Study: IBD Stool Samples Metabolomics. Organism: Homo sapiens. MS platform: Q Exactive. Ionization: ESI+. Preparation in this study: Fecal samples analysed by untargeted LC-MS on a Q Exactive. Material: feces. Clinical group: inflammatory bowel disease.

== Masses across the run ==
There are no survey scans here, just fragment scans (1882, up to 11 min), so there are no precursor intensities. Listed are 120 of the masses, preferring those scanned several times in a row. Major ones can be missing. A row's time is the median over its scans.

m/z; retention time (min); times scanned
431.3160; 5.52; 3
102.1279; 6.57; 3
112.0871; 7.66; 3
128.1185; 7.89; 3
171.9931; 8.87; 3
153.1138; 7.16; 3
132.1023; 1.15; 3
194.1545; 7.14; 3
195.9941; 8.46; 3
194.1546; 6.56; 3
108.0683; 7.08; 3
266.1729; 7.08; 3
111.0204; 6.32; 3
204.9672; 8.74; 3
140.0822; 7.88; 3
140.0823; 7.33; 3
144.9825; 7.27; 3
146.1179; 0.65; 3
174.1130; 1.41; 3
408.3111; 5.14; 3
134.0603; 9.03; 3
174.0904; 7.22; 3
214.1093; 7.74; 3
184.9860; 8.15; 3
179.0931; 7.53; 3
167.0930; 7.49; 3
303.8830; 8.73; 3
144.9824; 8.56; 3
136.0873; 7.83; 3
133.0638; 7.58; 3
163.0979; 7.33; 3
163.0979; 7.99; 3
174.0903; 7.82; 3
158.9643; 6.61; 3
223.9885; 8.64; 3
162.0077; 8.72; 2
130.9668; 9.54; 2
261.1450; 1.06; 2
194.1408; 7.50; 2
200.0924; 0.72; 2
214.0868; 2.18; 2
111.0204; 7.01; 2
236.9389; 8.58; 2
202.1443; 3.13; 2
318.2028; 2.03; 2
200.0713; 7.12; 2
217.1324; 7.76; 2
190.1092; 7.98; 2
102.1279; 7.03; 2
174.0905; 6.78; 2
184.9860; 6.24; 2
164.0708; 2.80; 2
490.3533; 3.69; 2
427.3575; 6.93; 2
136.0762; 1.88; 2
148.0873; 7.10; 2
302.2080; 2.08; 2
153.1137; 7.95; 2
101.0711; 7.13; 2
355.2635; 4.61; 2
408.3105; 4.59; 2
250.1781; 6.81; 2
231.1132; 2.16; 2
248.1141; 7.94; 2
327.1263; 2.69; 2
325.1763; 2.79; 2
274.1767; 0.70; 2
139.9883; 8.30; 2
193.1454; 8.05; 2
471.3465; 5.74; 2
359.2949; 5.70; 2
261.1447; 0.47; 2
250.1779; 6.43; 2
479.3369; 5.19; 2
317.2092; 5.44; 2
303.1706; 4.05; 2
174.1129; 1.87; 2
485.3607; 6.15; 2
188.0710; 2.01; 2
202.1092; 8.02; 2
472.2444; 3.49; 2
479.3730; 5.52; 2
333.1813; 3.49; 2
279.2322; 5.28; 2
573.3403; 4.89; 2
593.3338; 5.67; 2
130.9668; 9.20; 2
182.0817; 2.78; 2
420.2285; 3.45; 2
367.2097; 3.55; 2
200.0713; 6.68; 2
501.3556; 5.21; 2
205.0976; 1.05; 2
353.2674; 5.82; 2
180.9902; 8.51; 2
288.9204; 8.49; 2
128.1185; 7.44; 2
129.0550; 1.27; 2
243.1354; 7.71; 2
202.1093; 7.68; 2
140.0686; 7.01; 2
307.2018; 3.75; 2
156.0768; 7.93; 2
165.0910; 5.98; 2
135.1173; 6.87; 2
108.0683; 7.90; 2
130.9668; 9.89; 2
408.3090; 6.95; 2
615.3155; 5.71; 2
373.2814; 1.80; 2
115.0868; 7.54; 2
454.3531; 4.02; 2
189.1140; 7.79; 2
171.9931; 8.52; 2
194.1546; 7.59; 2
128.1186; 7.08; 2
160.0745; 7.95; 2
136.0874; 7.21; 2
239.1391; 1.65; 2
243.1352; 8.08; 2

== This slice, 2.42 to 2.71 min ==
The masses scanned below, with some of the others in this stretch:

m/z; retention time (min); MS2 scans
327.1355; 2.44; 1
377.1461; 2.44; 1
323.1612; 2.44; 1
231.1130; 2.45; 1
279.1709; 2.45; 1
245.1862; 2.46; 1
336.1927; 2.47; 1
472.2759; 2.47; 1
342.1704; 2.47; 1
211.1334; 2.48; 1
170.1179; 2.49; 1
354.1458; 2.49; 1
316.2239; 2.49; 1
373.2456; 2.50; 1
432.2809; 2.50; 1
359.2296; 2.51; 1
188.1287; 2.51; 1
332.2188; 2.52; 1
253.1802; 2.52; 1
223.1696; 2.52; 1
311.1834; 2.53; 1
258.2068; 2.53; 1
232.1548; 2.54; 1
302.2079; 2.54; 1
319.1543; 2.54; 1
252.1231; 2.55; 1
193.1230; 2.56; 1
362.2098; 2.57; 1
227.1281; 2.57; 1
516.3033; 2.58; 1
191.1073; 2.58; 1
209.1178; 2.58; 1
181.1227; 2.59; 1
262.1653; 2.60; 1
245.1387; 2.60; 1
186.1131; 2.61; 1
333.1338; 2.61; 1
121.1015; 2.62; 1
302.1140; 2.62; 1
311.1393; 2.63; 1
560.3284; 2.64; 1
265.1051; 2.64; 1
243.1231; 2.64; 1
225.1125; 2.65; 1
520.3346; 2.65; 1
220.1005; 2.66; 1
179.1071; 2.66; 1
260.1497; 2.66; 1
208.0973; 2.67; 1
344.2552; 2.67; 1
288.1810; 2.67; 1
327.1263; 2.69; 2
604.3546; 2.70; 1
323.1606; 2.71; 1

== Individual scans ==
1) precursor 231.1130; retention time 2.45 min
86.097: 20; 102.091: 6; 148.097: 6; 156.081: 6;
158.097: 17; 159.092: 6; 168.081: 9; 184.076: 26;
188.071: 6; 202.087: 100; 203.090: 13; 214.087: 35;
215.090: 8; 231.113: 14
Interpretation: Ion C13H15N2O2+, likely [M+H]+ of C13H14N2O2; structure open. Confidence 0.94.
Peak assignments: m/z 156.081 C11H10N+ (C2H5NO2 lost) | m/z 158.097 C11H12N+ (C2H3NO2 lost) | m/z 159.092 C10H11N2+ (C3H4O2 lost) | m/z 168.081 C12H10N+ (CH5NO2 lost) | m/z 184.076 C12H10NO+ (CH5NO lost) | m/z 188.071 C11H10NO2+ (C2H5N lost) | m/z 202.087 C12H12NO2+ (CH3N lost) | m/z 214.087 C13H12NO2+ (NH3 lost) | m/z 231.113 precursor
Structure candidates for C13H14N2O2 [M+H]+, most likely first: 23% CC1(C(=O)O)NCCc2c1[nH]c1ccccc21 | 17% 2-{1H,2H,3H,4H,9H-pyrido[3,4-b]indol-1-yl}acetic acid, O=C(O)CC1NCCc2c1[nH]c1ccccc21 | 12% CC1NCC(C(=O)O)c2c1[nH]c1ccccc21 | 5% CC1(C(=O)O)NCCc2[nH]c3ccccc3c21 | 43% something else

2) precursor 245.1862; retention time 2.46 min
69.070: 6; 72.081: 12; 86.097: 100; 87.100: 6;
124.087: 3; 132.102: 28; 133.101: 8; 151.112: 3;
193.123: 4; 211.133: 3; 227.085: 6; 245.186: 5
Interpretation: Ion C12H25N2O3+, likely [M+H]+ of C12H24N2O3; structure open. Confidence 0.95.
Peak assignments: m/z 69.070 C5H9+ | m/z 72.081 C4H10N+ | m/z 86.097 C5H12N+ | m/z 132.102 C6H14NO2+ | m/z 133.101 C10H13+ | m/z 245.186 precursor
Structure candidates for C12H24N2O3 [M+H]+, most likely first: 6% Isoleucylisoleucine, CCC(C)C(N)C(=O)NC(C(=O)O)C(C)CC | 5% Leucylleucine, CC(C)CC(N)C(=O)NC(CC(C)C)C(=O)O | 5% H-Leu-Ile-OH, CCC(C)C(NC(=O)C(N)CC(C)C)C(=O)O | 4% H-Ile-Leu-OH, CCC(C)C(N)C(=O)NC(CC(C)C)C(=O)O | 80% something else

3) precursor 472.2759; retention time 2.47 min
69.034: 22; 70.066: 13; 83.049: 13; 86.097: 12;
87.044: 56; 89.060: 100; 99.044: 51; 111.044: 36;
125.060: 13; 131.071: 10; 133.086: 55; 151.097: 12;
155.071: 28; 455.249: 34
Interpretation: Composition C20H42NO11+; not identified further. Confidence 0.97.
Peak assignments: m/z 69.034 C4H5O+ | m/z 83.049 C5H7O+ | m/z 87.044 C4H7O2+ | m/z 89.060 C4H9O2+ | m/z 99.044 C5H7O2+ | m/z 111.044 C6H7O2+ | m/z 125.060 C7H9O2+ | m/z 131.071 C6H11O3+ | m/z 133.086 C6H13O3+ | m/z 151.097 C6H15O4+ | m/z 155.071 C8H11O3+ | m/z 455.249 C20H39O11+ (NH3 lost)

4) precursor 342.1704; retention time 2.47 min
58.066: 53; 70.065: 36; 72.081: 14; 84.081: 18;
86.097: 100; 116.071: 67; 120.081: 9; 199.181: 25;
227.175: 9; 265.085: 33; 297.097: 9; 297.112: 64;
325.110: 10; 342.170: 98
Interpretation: Ion C20H24NO4+, likely [M]+ of C20H24NO4; structure open. Confidence 0.85.
Peak assignments: m/z 58.066 C3H8N+ | m/z 70.065 C4H8N+ | m/z 72.081 C4H10N+ | m/z 84.081 C5H10N+ | m/z 86.097 C5H12N+ | m/z 116.071 C5H10NO2+ | m/z 120.081 C8H10N+ | m/z 265.085 C17H13O3+ | m/z 297.112 C18H17O4+ (C2H7N lost) | m/z 342.170 precursor
Structure candidates, most likely first: 11% Magnoflorine, COc1cc2c3c(c1[O-])-c1c(ccc(OC)c1O)CC3[N+](C)(C)CC2 as [M]+ | 7% COc1cc2c(cc1O)CC1c3c(cc(O)c(OC)c3-2)CC[N+]1(C)C as [M]+ | 6% CCN1CCc2cc(OC)c(O)c3c2C1Cc1cc(O)c(OC)cc1-3 as [M+H]+ | 5% COc1ccc2c(c1O)-c1c(OC)c(O)cc3c1C(C2)[N+](C)(C)CC3 as [M]+ | 4% COc1cc2c3c(c1O)-c1c(ccc(O)c1OC)CC3[N+](C)(C)CC2 as [M]+ | 67% something else

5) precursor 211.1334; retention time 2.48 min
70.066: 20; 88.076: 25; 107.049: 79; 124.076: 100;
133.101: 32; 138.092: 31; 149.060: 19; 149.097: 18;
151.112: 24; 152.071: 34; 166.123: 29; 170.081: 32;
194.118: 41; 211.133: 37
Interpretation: Losses from the precursor: C2H4O2 to 151.112. By mass alone: 166.123 C10H16NO+, 152.071 C8H10NO2+, 151.112 C10H15O+, 149.097 C10H13O+, 138.092 C8H12NO+, 133.101 C10H13+, 107.049 C7H7O+, 88.076 C4H10NO+.

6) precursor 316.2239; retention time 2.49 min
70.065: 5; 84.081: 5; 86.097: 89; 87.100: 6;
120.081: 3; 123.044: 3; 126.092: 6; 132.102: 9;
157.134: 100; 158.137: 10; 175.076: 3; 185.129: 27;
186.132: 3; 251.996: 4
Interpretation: Ion C15H30N3O4+, likely [M+H]+ of C15H29N3O4; structure open. Confidence 0.98.
Peak assignments: m/z 70.065 C4H8N+ | m/z 84.081 C5H10N+ | m/z 86.097 C5H12N+ | m/z 126.092 C7H12NO+ | m/z 132.102 C6H14NO2+ | m/z 157.134 C8H17N2O+ | m/z 185.129 C9H17N2O2+
Structure candidates for C15H29N3O4 [M+H]+, most likely first: 8% Ala-Ile-Ile, CCC(C)C(NC(=O)C(NC(=O)C(C)N)C(C)CC)C(=O)O | 6% Ala-Ile-Leu, CCC(C)C(NC(=O)C(C)N)C(=O)NC(CC(C)C)C(=O)O | 5% Ala-Leu-Ile, CCC(C)C(NC(=O)C(CC(C)C)NC(=O)C(C)N)C(=O)O | 3% Ala-Leu-Leu, CC(C)CC(NC(=O)C(CC(C)C)NC(=O)C(C)N)C(=O)O | 78% something else

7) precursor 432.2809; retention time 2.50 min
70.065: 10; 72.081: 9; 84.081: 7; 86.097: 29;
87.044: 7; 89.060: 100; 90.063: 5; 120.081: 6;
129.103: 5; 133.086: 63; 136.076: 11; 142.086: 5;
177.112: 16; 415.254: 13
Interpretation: Composition C18H42NO10+; not identified further. Confidence 1.00. Likely class: Organooxygen compounds.
Peak assignments: m/z 87.044 C4H7O2+ | m/z 89.060 C4H9O2+ | m/z 133.086 C6H13O3+ | m/z 177.112 C8H17O4+ | m/z 415.254 C18H39O10+ (NH3 lost)

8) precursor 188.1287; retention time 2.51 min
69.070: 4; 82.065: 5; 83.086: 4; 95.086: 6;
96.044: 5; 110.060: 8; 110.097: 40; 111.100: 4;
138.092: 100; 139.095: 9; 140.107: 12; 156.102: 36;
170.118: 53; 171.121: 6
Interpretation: Ion C9H18NO3+, likely [M+H]+ of C9H17NO3; structure open. Confidence 0.99.
Peak assignments: m/z 69.070 C5H9+ | m/z 82.065 C5H8N+ | m/z 95.086 C7H11+ (C2H7NO3 lost) | m/z 96.044 C5H6NO+ | m/z 110.060 C6H8NO+ | m/z 110.097 C7H12N+ (C2H6O3 lost) | m/z 138.092 C8H12NO+ | m/z 140.107 C8H14NO+ (CH4O2 lost) | m/z 156.102 C8H14NO2+ (CH4O lost) | m/z 170.118 C9H16NO2+ (H2O lost)

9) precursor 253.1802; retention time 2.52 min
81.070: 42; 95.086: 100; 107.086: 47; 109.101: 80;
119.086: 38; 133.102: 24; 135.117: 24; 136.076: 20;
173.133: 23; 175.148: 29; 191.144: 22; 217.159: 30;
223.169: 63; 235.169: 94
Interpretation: Ion C15H25O3+, likely [M+H]+ of C15H24O3; structure open. Confidence 0.88.
Peak assignments: m/z 81.070 C6H9+ | m/z 95.086 C7H11+ | m/z 107.086 C8H11+ | m/z 109.101 C8H13+ | m/z 119.086 C9H11+ | m/z 133.102 C10H13+ | m/z 135.117 C10H15+ | m/z 173.133 C13H17+ | m/z 175.148 C13H19+ (C2H6O3 lost) | m/z 191.144 C13H19O+ (C2H6O2 lost) | m/z 217.159 C15H21O+ (2 H2O lost) | m/z 223.169 C14H23O2+ (CH2O lost) | m/z 235.169 C15H23O2+ (H2O lost)

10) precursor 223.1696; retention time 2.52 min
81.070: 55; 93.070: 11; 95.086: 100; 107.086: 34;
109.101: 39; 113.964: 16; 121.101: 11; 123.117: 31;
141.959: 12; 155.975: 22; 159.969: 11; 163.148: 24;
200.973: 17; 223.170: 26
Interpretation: Ion C14H23O2+, likely [M+H]+ of C14H22O2; structure open. Confidence 0.79.
Peak assignments: m/z 81.070 C6H9+ | m/z 93.070 C7H9+ | m/z 95.086 C7H11+ | m/z 107.086 C8H11+ | m/z 109.101 C8H13+ | m/z 121.101 C9H13+ | m/z 123.117 C9H15+ | m/z 163.148 C12H19+ (C2H4O2 lost) | m/z 223.170 precursor

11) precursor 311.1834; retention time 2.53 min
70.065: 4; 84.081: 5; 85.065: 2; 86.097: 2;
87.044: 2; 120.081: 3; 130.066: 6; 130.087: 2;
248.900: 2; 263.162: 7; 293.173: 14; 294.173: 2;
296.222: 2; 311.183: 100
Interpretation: Losses from the precursor: H2O to 293.173. By mass alone: 130.087 C6H12NO2+, 130.066 C9H8N+, 120.081 C8H10N+, 87.044 C4H7O2+, 86.097 C5H12N+, 85.065 C5H9O+, 84.081 C5H10N+, 70.065 C4H8N+. Possible markers: 130.066 (indole methylene), 120.081 (phenylalanine immonium), 84.081 (lysine or pipecolate immonium).

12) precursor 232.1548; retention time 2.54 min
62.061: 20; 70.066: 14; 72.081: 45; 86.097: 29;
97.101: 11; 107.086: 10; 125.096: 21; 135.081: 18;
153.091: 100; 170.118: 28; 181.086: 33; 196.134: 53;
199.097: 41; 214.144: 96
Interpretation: Composition C11H22NO4+; not identified further. Confidence 0.99.
Peak assignments: m/z 62.061 C2H8NO+ | m/z 70.066 C4H8N+ | m/z 72.081 C4H10N+ | m/z 86.097 C5H12N+ | m/z 97.101 C7H13+ | m/z 107.086 C8H11+ | m/z 125.096 C8H13O+ | m/z 135.081 C9H11O+ | m/z 153.091 C9H13O2+ | m/z 170.118 C9H16NO2+ (C2H6O2 lost) | m/z 196.134 C11H18NO2+ (2 H2O lost) | m/z 214.144 C11H20NO3+ (H2O lost)

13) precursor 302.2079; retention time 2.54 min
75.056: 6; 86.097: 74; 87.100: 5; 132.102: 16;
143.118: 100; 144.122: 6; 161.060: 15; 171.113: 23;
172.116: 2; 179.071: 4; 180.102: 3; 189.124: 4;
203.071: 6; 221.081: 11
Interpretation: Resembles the [M+H]+ spectrum of ValylIsoleucine (CCC(C)C(NC(=O)C(N)C(C)C)C(=O)O, m/z 231.1703); the precursor differs by +C3H5NO. Ion C14H28N3O4+, neutral C14H27N3O4. The scaffold is a hypothesis.
Peak assignments: m/z 86.097 C5H12N+ | m/z 132.102 C6H14NO2+ | m/z 143.118 C7H15N2O+

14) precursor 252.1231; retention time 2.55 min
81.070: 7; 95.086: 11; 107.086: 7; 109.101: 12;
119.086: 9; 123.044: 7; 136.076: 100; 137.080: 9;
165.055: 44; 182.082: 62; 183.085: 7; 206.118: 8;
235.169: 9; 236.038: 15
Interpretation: C13H17NO4, [M+H]+: Tyr-C4:0 or an isomer (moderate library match). CCCC(=O)NC(Cc1ccc(O)cc1)C(=O)O.
Peak assignments: m/z 123.044 C7H7O2+ | m/z 136.076 C8H10NO+ | m/z 165.055 C9H9O3+ (C4H9NO lost) | m/z 182.082 C9H12NO3+ (C4H6O lost) | m/z 206.118 C12H16NO2+ (CH2O2 lost)

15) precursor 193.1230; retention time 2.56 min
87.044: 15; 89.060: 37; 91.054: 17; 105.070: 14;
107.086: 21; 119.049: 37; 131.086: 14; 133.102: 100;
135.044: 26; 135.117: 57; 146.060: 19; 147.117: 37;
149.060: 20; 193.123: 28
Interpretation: Composition C12H17O2+; not identified further. Confidence 0.92.
Peak assignments: m/z 87.044 C4H7O2+ | m/z 91.054 C7H7+ | m/z 105.070 C8H9+ (C4H8O2 lost) | m/z 107.086 C8H11+ (C4H6O2 lost) | m/z 119.049 C8H7O+ (C4H10O lost) | m/z 131.086 C10H11+ (C2H6O2 lost) | m/z 133.102 C10H13+ (C2H4O2 lost) | m/z 135.044 C8H7O2+ (C4H10 lost) | m/z 135.117 C10H15+ (C2H2O2 lost) | m/z 147.117 C11H15+ (CH2O2 lost) | m/z 149.060 C9H9O2+ (C3H8 lost) | m/z 193.123 precursor

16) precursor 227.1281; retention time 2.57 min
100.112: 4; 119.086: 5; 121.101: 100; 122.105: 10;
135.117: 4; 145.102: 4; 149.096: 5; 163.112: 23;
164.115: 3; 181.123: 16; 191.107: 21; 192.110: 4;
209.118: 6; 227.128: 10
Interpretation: Composition C12H19O4+; not identified further. Confidence 1.00.
Peak assignments: m/z 119.086 C9H11+ | m/z 121.101 C9H13+ | m/z 135.117 C10H15+ (C2H4O4 lost) | m/z 149.096 C10H13O+ (C2H6O3 lost) | m/z 163.112 C11H15O+ (CH2O2 + H2O lost) | m/z 181.123 C11H17O2+ (CH2O2 lost) | m/z 191.107 C12H15O2+ (2 H2O lost) | m/z 209.118 C12H17O3+ (H2O lost) | m/z 227.128 precursor

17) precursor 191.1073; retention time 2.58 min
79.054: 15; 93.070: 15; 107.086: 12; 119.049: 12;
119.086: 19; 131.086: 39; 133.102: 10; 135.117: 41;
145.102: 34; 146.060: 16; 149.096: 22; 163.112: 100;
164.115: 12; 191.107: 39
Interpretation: Composition C12H15O2+; not identified further. Confidence 0.99.
Peak assignments: m/z 79.054 C6H7+ | m/z 93.070 C7H9+ (C5H6O2 lost) | m/z 107.086 C8H11+ (C4H4O2 lost) | m/z 119.049 C8H7O+ (C4H8O lost) | m/z 119.086 C9H11+ (C3H4O2 lost) | m/z 131.086 C10H11+ (C2H4O2 lost) | m/z 133.102 C10H13+ (C2H2O2 lost) | m/z 135.117 C10H15+ (C2O2 lost) | m/z 145.102 C11H13+ (CH2O2 lost) | m/z 149.096 C10H13O+ (C2H2O lost) | m/z 163.112 C11H15O+ (CO lost) | m/z 191.107 precursor

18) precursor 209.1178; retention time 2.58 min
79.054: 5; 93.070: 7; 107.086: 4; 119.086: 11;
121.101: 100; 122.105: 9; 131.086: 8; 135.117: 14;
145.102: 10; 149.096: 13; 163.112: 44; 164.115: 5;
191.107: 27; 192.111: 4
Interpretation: Composition C12H17O3+; not identified further. Confidence 1.00.
Peak assignments: m/z 79.054 C6H7+ | m/z 93.070 C7H9+ | m/z 119.086 C9H11+ (C3H6O3 lost) | m/z 121.101 C9H13+ (C3H4O3 lost) | m/z 131.086 C10H11+ (C2H6O3 lost) | m/z 135.117 C10H15+ (C2H2O3 lost) | m/z 145.102 C11H13+ (CH2O2 + H2O lost) | m/z 149.096 C10H13O+ (C2H4O2 lost) | m/z 163.112 C11H15O+ (CH2O2 lost) | m/z 191.107 C12H15O2+ (H2O lost)

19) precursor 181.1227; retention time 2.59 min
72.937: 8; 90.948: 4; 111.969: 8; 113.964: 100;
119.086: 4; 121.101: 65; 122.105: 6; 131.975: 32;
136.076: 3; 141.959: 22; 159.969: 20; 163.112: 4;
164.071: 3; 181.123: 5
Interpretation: Composition C11H17O2+; not identified further. Possibly formed in the source. Some main peaks are unassigned, so the spectrum may be mixed.

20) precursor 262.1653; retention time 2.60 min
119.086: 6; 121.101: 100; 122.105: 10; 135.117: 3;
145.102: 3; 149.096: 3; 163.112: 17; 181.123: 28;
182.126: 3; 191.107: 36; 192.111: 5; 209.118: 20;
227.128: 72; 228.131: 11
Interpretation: Ion C12H24NO5+, likely [M+NH4]+ of C12H20O5; structure open. Confidence 0.97.
Peak assignments: m/z 119.086 C9H11+ | m/z 121.101 C9H13+ | m/z 163.112 C11H15O+ | m/z 181.123 C11H17O2+ | m/z 191.107 C12H15O2+ | m/z 209.118 C12H17O3+ (2 H2O + NH3 lost) | m/z 227.128 C12H19O4+ (H2O + NH3 lost)

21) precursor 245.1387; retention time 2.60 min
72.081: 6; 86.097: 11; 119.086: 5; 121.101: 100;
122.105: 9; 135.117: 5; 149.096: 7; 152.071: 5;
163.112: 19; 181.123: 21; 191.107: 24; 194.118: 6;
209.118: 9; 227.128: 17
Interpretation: Elutes with scan 20, and together they fit one molecule, C12H20O5, as [M+NH4]+ there and [M+H]+ here. So this ion is probably C12H21O5+.
Peak assignments: m/z 119.086 C9H11+ | m/z 121.101 C9H13+ | m/z 135.117 C10H15+ | m/z 149.096 C10H13O+ | m/z 163.112 C11H15O+ | m/z 181.123 C11H17O2+ (CH2O2 + H2O lost) | m/z 191.107 C12H15O2+ (3 H2O lost) | m/z 209.118 C12H17O3+ (2 H2O lost) | m/z 227.128 C12H19O4+ (H2O lost)

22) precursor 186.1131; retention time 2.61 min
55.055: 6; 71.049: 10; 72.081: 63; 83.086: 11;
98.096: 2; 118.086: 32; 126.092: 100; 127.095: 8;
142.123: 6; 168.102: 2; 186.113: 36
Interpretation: Composition C9H16NO3+; not identified further. Confidence 0.99.
Peak assignments: m/z 55.055 C4H7+ | m/z 71.049 C4H7O+ | m/z 72.081 C4H10N+ | m/z 83.086 C6H11+ | m/z 118.086 C5H12NO2+ (C4H4O lost) | m/z 126.092 C7H12NO+ (C2H4O2 lost) | m/z 142.123 C8H16NO+ (CO2 lost) | m/z 186.113 precursor

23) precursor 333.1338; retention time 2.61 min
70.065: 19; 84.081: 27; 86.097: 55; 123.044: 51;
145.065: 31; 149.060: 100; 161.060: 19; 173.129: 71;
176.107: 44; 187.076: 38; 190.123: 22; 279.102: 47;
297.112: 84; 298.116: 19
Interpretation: Losses from the precursor: 2 H2O to 297.112, 3 H2O to 279.102, C6H10O4 to 187.076. By mass alone: 173.129 C8H17N2O2+, 123.044 C7H7O2+, 86.097 C5H12N+, 84.081 C5H10N+, 70.065 C4H8N+. Possible markers: 86.097 (leucine or isoleucine immonium), 84.081 (lysine or pipecolate immonium), 70.065 (proline immonium).

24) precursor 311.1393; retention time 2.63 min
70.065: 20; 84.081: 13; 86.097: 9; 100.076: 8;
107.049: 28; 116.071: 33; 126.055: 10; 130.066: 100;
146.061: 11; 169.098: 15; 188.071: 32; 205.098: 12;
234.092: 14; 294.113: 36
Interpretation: Composition C18H19N2O3+; not identified further. Confidence 1.00.
Peak assignments: m/z 70.065 C4H8N+ | m/z 84.081 C5H10N+ | m/z 86.097 C5H12N+ | m/z 100.076 C5H10NO+ | m/z 107.049 C7H7O+ | m/z 116.071 C5H10NO2+ | m/z 126.055 C6H8NO2+ | m/z 130.066 C9H8N+ | m/z 146.061 C9H8NO+ | m/z 169.098 C8H13N2O2+ | m/z 188.071 C11H10NO2+ | m/z 205.098 C11H13N2O2+ | m/z 234.092 C16H12NO+ (C2H7NO2 lost) | m/z 294.113 C18H16NO3+ (NH3 lost)

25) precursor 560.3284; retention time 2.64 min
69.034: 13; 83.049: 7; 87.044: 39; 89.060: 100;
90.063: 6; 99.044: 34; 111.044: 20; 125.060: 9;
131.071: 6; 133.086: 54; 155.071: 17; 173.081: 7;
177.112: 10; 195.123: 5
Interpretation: Ion C24H50NO13+, likely [M+NH4]+ of C24H46O13; structure open. Confidence 0.98.
Peak assignments: m/z 69.034 C4H5O+ | m/z 83.049 C5H7O+ | m/z 87.044 C4H7O2+ | m/z 89.060 C4H9O2+ | m/z 99.044 C5H7O2+ | m/z 111.044 C6H7O2+ | m/z 125.060 C7H9O2+ | m/z 131.071 C6H11O3+ | m/z 133.086 C6H13O3+ | m/z 155.071 C8H11O3+ | m/z 173.081 C8H13O4+ | m/z 177.112 C8H17O4+ | m/z 195.123 C8H19O5+

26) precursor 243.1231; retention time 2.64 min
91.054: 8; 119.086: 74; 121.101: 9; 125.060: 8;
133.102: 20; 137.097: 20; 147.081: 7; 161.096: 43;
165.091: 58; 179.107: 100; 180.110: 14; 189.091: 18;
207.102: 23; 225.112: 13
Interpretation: Composition C12H19O5+; not identified further. Confidence 1.00.
Peak assignments: m/z 91.054 C7H7+ | m/z 119.086 C9H11+ | m/z 121.101 C9H13+ | m/z 125.060 C7H9O2+ | m/z 133.102 C10H13+ | m/z 137.097 C9H13O+ | m/z 147.081 C10H11O+ | m/z 161.096 C11H13O+ | m/z 165.091 C10H13O2+ (C2H6O3 lost) | m/z 179.107 C11H15O2+ (CH2O2 + H2O lost) | m/z 189.091 C12H13O2+ (3 H2O lost) | m/z 207.102 C12H15O3+ (2 H2O lost) | m/z 225.112 C12H17O4+ (H2O lost)

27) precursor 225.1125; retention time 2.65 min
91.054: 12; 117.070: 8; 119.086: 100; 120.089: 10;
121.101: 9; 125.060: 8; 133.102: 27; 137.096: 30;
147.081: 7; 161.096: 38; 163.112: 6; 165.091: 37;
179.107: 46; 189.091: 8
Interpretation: Composition C12H17O4+; not identified further. Confidence 1.00.
Peak assignments: m/z 91.054 C7H7+ | m/z 117.070 C9H9+ | m/z 119.086 C9H11+ | m/z 121.101 C9H13+ | m/z 125.060 C7H9O2+ | m/z 133.102 C10H13+ (C2H4O4 lost) | m/z 137.096 C9H13O+ (C3H4O3 lost) | m/z 147.081 C10H11O+ (C2H6O3 lost) | m/z 161.096 C11H13O+ (CH2O2 + H2O lost) | m/z 163.112 C11H15O+ (CH2O3 lost) | m/z 165.091 C10H13O2+ (C2H4O2 lost) | m/z 179.107 C11H15O2+ (CH2O2 lost) | m/z 189.091 C12H13O2+ (2 H2O lost)

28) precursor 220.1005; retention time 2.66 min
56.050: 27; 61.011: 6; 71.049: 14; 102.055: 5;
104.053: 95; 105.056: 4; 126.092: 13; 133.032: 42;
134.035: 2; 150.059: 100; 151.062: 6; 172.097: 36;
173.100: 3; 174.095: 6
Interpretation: C9H17NO3S, seen as [M+H]+. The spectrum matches Met-C4:0, CCCC(=O)NC(CCSC)C(=O)O (MSI level 2). A positional isomer or stereoisomer could give the same spectrum.
Peak assignments: m/z 56.050 C3H6N+ | m/z 61.011 C2H5S+ | m/z 71.049 C4H7O+ from *C(=O)CCC | m/z 102.055 C4H8NO2+ | m/z 104.053 C4H10NS+ | m/z 126.092 C7H12NO+ (C2H6O2S lost) | m/z 133.032 C5H9O2S+ from *C(CCSC)C(=O)O | m/z 150.059 C5H12NO2S+ from *NC(CCSC)C(=O)O | m/z 172.097 C8H14NO3+ (CH4S lost) | m/z 174.095 C8H16NOS+ (CH2O2 lost)

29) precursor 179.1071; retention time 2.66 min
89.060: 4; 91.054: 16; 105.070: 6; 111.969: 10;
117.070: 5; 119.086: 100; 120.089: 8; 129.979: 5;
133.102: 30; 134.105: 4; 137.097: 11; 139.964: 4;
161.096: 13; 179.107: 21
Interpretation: Composition C11H15O2+; not identified further. Confidence 1.00.
Peak assignments: m/z 91.054 C7H7+ (C4H8O2 lost) | m/z 105.070 C8H9+ (C3H6O2 lost) | m/z 117.070 C9H9+ (C2H6O2 lost) | m/z 119.086 C9H11+ (C2H4O2 lost) | m/z 133.102 C10H13+ (CH2O2 lost) | m/z 137.097 C9H13O+ (C2H2O lost) | m/z 161.096 C11H13O+ (H2O lost) | m/z 179.107 precursor

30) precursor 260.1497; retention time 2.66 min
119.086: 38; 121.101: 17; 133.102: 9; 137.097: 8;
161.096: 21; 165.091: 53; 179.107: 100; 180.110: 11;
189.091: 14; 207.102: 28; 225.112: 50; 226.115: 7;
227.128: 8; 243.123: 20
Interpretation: Composition C12H22NO5+; not identified further. Confidence 1.00.
Peak assignments: m/z 119.086 C9H11+ | m/z 121.101 C9H13+ | m/z 133.102 C10H13+ | m/z 137.097 C9H13O+ | m/z 161.096 C11H13O+ | m/z 165.091 C10H13O2+ | m/z 179.107 C11H15O2+ | m/z 189.091 C12H13O2+ | m/z 207.102 C12H15O3+ (2 H2O + NH3 lost) | m/z 225.112 C12H17O4+ (H2O + NH3 lost) | m/z 243.123 C12H19O5+ (NH3 lost)

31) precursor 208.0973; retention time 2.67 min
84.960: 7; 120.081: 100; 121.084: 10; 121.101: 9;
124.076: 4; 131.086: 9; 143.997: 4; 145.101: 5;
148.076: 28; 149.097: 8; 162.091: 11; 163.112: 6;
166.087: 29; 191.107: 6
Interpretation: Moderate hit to N-acetylphenylalanine, CC(=O)NC(Cc1ccccc1)C(=O)O; C11H13NO3 as [M+H]+. The formula is firmer than the structure.
Peak assignments: m/z 120.081 C8H10N+ (C3H4O3 lost) | m/z 162.091 C10H12NO+ (CH2O2 lost) | m/z 166.087 C9H12NO2+ (C2H2O lost)

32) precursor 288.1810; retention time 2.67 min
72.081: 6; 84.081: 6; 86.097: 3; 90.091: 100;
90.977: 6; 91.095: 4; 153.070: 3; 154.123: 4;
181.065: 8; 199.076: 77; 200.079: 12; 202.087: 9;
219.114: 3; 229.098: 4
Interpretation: Best ion formula, uncertain: C14H26NO5+. This scan alone may not settle the call. Confidence 0.78.
Peak assignments: m/z 72.081 C4H10N+ | m/z 84.081 C5H10N+ | m/z 90.091 C4H12NO+ | m/z 154.123 C9H16NO+

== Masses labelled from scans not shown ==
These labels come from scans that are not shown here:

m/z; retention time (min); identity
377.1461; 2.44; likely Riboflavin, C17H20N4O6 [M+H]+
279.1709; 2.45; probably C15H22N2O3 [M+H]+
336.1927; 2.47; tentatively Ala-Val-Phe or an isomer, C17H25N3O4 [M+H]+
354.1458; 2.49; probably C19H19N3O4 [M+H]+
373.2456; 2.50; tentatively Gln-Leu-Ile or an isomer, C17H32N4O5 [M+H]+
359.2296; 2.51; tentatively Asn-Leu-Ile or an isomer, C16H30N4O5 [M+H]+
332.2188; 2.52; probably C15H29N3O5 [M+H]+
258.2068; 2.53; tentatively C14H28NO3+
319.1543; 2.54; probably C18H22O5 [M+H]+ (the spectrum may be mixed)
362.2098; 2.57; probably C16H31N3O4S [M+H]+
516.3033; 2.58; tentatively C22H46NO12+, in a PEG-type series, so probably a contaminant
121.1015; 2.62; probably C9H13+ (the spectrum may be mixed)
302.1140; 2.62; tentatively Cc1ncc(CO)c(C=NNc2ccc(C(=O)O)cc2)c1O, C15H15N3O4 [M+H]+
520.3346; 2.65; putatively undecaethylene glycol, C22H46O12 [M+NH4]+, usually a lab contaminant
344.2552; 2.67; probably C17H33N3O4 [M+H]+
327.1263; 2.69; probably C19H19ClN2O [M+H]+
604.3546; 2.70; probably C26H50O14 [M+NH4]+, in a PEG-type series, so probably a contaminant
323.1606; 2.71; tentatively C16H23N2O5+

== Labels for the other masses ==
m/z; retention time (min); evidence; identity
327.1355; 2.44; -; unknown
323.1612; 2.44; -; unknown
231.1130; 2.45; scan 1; probably C13H14N2O2 [M+H]+
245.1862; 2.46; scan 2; probably C12H24N2O3 [M+H]+
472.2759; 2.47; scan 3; C20H42NO11+, in a PEG-type series, so probably a contaminant
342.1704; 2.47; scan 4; probably C20H24NO4 [M]+
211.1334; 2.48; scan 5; unknown
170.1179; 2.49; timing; probably [M+H-H2O]+ of the molecule that gives 188.1287 (C9H17NO3)
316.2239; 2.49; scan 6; probably C15H29N3O4 [M+H]+
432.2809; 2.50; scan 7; C18H42NO10+
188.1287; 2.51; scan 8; probably C9H17NO3 [M+H]+
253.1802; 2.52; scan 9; probably C15H24O3 [M+H]+
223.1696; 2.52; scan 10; probably C14H22O2 [M+H]+
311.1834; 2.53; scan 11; unknown
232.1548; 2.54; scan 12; C11H22NO4+
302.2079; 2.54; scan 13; probably C14H27N3O4 [M+H]+
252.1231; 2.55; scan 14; tentatively Tyr-C4:0 or an isomer, C13H17NO4 [M+H]+
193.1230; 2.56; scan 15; C12H17O2+
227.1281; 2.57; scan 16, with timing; probably [M+H-H2O]+ of the molecule that gives 245.1387 (C12H20O5)
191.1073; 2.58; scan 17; C12H15O2+
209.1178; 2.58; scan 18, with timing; probably [M+H-2H2O]+ of the molecule that gives 245.1387 (C12H20O5)
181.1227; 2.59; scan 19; probably C11H17O2+ (the spectrum may be mixed)
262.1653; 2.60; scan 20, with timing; probably [M+NH4]+ of the molecule that gives 245.1387 (C12H20O5)
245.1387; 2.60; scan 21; probably C12H20O5 [M+H]+
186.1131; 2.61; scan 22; C9H16NO3+
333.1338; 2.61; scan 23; unknown
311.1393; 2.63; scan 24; C18H19N2O3+
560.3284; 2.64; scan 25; probably C24H46O13 [M+NH4]+, in a PEG-type series, so probably a contaminant
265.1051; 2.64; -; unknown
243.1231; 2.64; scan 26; C12H19O5+
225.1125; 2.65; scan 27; C12H17O4+
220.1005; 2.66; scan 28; putatively Met-C4:0, C9H17NO3S [M+H]+
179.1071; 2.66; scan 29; C11H15O2+
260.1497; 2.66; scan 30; C12H22NO5+
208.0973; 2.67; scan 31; tentatively N-acetylphenylalanine or an isomer, C11H13NO3 [M+H]+
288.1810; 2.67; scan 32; tentatively C14H26NO5+

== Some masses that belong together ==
- At 2.51 min, 2 masses probably come from one molecule, C9H17NO3: 188.1287 [M+H]+ and 170.1179 [M+H-H2O]+.
- At 2.60 min, 4 masses probably come from one molecule, C12H20O5: 245.1387 [M+H]+, 262.1653 [M+NH4]+, 227.1281 [M+H-H2O]+ and 209.1178 [M+H-2H2O]+.